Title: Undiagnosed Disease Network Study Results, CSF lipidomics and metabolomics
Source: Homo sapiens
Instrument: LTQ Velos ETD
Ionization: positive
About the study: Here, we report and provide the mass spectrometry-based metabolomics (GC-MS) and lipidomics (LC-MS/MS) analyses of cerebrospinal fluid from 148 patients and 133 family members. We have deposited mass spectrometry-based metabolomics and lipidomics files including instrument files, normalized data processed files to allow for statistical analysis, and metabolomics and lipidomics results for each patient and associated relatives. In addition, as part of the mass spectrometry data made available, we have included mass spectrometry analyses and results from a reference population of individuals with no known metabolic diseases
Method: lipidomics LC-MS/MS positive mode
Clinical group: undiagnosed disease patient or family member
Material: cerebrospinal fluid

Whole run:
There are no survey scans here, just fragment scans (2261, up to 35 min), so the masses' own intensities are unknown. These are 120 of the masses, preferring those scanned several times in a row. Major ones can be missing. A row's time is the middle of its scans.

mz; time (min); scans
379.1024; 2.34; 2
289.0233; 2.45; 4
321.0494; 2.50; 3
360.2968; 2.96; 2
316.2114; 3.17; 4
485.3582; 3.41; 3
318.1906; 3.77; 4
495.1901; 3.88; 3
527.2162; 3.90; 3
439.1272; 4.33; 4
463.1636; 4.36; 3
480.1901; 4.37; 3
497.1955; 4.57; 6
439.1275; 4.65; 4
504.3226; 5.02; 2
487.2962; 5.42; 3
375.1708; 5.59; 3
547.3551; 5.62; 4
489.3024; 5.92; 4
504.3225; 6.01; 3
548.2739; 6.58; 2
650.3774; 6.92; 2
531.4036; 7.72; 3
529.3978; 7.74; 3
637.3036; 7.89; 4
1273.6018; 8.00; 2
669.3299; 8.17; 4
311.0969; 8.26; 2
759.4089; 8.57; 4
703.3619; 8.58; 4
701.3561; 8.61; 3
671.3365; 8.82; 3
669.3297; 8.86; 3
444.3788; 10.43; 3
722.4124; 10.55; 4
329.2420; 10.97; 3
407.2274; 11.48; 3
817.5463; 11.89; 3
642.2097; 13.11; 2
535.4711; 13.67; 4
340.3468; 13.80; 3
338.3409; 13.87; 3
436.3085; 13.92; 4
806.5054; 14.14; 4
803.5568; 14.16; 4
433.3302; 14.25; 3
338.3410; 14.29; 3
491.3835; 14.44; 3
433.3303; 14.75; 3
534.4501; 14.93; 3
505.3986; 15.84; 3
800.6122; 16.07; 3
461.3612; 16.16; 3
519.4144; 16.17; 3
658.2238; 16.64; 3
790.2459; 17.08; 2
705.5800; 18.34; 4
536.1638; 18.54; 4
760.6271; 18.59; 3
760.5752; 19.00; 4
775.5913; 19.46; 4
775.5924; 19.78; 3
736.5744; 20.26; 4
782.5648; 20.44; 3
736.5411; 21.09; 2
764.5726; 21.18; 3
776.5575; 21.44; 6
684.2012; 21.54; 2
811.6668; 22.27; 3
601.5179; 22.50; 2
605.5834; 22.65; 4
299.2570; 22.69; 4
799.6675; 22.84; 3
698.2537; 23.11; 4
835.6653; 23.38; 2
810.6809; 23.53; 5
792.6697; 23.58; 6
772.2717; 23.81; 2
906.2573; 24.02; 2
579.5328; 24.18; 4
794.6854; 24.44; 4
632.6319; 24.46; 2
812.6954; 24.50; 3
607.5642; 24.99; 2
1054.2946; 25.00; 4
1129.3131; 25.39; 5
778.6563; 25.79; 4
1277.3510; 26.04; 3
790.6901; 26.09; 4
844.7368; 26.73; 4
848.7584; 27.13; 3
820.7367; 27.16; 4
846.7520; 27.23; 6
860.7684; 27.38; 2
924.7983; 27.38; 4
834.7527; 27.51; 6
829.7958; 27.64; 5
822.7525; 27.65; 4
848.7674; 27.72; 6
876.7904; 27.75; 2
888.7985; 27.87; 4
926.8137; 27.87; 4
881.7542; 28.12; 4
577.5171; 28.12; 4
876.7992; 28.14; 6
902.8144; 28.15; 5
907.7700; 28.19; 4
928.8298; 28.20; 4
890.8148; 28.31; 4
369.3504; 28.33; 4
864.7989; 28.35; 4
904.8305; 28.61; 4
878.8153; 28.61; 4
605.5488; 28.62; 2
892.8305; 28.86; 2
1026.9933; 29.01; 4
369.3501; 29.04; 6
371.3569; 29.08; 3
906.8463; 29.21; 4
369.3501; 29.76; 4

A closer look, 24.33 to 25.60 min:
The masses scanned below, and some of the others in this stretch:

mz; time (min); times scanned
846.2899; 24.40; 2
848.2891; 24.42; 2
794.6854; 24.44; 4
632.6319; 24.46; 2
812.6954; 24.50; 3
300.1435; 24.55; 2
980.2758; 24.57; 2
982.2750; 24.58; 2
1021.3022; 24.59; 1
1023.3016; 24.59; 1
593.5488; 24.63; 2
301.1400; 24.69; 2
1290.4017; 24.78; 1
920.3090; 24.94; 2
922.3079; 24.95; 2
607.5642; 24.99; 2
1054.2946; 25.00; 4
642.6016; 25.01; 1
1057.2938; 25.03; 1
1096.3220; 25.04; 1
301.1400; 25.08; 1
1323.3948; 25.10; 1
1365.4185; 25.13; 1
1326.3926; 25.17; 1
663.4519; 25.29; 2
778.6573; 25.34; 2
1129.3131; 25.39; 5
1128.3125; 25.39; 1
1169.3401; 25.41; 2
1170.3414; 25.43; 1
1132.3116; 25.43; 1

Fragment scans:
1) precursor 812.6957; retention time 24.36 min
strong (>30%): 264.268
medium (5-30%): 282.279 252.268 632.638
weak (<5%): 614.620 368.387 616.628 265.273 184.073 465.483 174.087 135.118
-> Lipid: HexCer 18:1;O2/24:0 (C48H93NO8, [M+H]+).
Peak formulas, by exact mass:
  282.279: C18H36NO+
  264.268: C18H34N+
  252.268: C17H34N+

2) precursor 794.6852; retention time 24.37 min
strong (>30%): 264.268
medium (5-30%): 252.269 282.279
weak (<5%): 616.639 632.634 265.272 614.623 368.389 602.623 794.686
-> C48H92NO7+; most likely C48H93NO8 as [M+H-H2O]+. No structure assigned. (p = 0.99).
Peak formulas, by exact mass:
  794.686: C48H92NO7+ (precursor)
  632.634: C42H82NO2+ (C6H10O5 lost)
  616.639: C42H82NO+ (C6H10O6 lost)
  282.279: C18H36NO+
  264.268: C18H34N+
  252.269: C17H34N+

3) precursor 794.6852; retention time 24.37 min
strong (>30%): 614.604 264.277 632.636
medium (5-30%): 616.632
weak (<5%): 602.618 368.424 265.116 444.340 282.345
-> The ion is C48H92NO7+. This scan alone may not settle the call.

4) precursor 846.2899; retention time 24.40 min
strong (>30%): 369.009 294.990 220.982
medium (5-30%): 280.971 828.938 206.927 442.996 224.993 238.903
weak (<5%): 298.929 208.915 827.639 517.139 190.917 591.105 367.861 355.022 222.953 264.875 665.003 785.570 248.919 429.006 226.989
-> Reads as siloxane background ion. This scan alone may not settle the call. (p = 0.93)

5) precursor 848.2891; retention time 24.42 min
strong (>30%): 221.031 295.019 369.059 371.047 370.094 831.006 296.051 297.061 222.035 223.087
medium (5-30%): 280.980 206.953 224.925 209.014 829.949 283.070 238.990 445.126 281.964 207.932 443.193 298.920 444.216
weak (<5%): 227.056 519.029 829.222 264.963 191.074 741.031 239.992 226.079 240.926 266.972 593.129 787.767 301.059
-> Reads as siloxane background ion. This scan alone may not settle the call. (p = 0.93)

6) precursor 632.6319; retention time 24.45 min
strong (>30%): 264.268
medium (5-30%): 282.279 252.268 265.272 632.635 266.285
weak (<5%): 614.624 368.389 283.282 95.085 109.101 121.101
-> The ion is C42H82NO2+. (p = 1.00).
Peak formulas, by exact mass:
  632.635: C42H82NO2+ (precursor)
  614.624: C42H80NO+ (H2O lost)
  282.279: C18H36NO+
  266.285: C18H36N+
  264.268: C18H34N+
  252.268: C17H34N+

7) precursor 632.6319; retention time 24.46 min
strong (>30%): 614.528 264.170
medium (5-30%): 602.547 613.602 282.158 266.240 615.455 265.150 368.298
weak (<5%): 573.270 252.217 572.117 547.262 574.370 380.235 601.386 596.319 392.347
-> The ion is C42H82NO2+. This scan alone may not settle the call. Much of the strong signal is not assigned to this ion.

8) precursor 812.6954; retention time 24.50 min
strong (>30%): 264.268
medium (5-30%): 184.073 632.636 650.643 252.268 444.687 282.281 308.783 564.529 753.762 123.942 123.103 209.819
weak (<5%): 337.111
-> hexosylceramide; HexCer 18:1;O2/24:0; C48H93NO8; [M+H]+.
Peak formulas, by exact mass:
  650.643: C42H84NO3+ (C6H10O5 lost)
  632.636: C42H82NO2+ (C6H12O6 lost)
  264.268: C18H34N+
  252.268: C17H34N+

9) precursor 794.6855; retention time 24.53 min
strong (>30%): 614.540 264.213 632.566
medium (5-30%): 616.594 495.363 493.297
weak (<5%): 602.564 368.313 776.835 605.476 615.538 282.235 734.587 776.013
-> The ion is C48H92NO7+. This scan alone may not settle the call.

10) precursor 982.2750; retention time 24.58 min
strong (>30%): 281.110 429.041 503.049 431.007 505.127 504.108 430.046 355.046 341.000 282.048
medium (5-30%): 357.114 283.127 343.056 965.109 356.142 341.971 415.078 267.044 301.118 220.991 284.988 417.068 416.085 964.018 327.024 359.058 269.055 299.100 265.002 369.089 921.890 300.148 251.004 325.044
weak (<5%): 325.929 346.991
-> Reads as siloxane background ion. This scan alone may not settle the call. (p = 0.93)

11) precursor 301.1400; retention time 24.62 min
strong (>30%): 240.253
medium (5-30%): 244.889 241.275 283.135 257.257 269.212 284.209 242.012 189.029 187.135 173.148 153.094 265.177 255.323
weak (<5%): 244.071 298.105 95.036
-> Ion formula probably C16H22NaO4+. This ion alone may not settle the call.

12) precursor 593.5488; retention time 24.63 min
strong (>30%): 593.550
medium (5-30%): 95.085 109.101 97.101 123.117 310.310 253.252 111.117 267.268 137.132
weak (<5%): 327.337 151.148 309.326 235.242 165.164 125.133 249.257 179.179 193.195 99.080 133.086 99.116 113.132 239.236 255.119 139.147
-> Ion formula probably C38H73O4+.
Peak formulas, by exact mass:
  593.550: C38H73O4+ (precursor)
  267.268: C18H35O+
  253.252: C17H33O+
  249.257: C18H33+
  235.242: C17H31+
  179.179: C13H23+
  165.164: C12H21+
  151.148: C11H19+
  137.132: C10H17+
  125.133: C9H17+
  123.117: C9H15+
  111.117: C8H15+
  109.101: C8H13+
  97.101: C7H13+
  95.085: C7H11+

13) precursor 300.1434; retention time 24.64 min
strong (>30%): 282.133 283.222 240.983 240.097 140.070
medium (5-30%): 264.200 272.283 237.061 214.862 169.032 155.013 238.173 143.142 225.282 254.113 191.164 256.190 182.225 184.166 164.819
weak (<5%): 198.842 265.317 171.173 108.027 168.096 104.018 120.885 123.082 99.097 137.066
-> Ion formula probably C14H22NO6+.

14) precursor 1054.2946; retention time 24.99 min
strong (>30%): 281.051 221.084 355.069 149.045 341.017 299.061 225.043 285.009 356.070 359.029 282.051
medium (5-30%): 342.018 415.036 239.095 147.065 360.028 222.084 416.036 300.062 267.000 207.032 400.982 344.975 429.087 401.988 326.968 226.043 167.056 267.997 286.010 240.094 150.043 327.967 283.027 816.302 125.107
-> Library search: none. No formula scored well. By mass alone: 167.056 C6H7N4O2+, 125.107 C7H13N2+.

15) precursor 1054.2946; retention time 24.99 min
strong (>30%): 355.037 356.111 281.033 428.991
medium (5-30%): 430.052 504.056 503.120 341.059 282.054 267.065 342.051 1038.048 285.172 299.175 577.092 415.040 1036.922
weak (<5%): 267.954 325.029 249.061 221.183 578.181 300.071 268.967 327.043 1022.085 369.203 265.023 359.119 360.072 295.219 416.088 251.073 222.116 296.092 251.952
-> Reads as siloxane background ion. This scan alone may not settle the call. (p = 0.93)

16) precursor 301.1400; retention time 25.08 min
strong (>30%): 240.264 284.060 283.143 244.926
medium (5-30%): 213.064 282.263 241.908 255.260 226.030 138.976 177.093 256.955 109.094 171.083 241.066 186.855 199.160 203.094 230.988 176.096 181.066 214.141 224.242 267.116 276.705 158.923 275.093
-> Ion formula probably C16H22NaO4+. This ion alone may not settle the call.

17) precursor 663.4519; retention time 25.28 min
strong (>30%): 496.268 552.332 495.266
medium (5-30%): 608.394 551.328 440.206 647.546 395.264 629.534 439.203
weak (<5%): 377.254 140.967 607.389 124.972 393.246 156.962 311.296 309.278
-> Tentatively Tris(2,4-di-tert-butylphenyl)phosphate, CC(C)(C)c1ccc(OP(=O)(Oc2ccc(C(C)(C)C)cc2C(C)(C)C)Oc2ccc(C(C)(C)C)cc2C(C)(C)C)c(C(C)(C)C)c1 (C42H63O4P, [M+H]+).

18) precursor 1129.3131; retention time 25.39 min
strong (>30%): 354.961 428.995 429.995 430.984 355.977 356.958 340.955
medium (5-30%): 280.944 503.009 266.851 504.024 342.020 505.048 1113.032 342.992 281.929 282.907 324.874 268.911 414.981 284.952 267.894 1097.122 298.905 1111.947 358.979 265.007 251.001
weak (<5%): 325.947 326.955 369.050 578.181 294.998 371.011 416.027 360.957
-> Reads as siloxane background ion. This scan alone may not settle the call. (p = 0.93)

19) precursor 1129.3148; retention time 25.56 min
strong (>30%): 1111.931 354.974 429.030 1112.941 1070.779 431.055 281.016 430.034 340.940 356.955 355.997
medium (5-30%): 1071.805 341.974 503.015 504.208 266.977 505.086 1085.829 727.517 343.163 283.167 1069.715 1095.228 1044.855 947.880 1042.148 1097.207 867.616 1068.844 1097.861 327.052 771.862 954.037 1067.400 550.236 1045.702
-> Reads as siloxane background ion. This scan alone may not settle the call. (p = 0.93)

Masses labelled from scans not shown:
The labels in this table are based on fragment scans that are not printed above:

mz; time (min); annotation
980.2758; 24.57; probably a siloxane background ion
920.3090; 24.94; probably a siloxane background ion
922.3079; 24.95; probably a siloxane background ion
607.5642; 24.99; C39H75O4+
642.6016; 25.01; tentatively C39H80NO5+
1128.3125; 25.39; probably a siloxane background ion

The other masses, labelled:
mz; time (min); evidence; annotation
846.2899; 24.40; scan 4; probably a siloxane background ion
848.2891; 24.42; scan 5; probably a siloxane background ion
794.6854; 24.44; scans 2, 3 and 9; probably C48H93NO8 [M+H-H2O]+
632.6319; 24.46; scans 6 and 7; C42H82NO2+
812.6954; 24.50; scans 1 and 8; HexCer 18:1;O2/24:0, C48H93NO8 [M+H]+
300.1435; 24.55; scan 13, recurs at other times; tentatively C14H22NO6+ (perhaps background, or a peak's tail)
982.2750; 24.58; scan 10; probably a siloxane background ion
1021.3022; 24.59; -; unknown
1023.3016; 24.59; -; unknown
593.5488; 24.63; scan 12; tentatively C38H73O4+
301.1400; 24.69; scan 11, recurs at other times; tentatively C16H22NaO4+ (perhaps background, or a peak's tail)
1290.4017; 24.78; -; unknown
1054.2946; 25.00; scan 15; probably a siloxane background ion
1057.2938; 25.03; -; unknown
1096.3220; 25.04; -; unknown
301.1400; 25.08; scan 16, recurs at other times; tentatively C16H22NaO4+ (perhaps background, or a peak's tail)
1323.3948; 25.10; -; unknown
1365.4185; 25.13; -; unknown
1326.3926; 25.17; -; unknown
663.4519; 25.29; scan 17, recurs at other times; tentatively Tris(2,4-di-tert-butylphenyl)phosphate, C42H63O4P [M+H]+, usually a lab contaminant (perhaps background, or a peak's tail)
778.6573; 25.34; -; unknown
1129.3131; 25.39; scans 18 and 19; probably a siloxane background ion
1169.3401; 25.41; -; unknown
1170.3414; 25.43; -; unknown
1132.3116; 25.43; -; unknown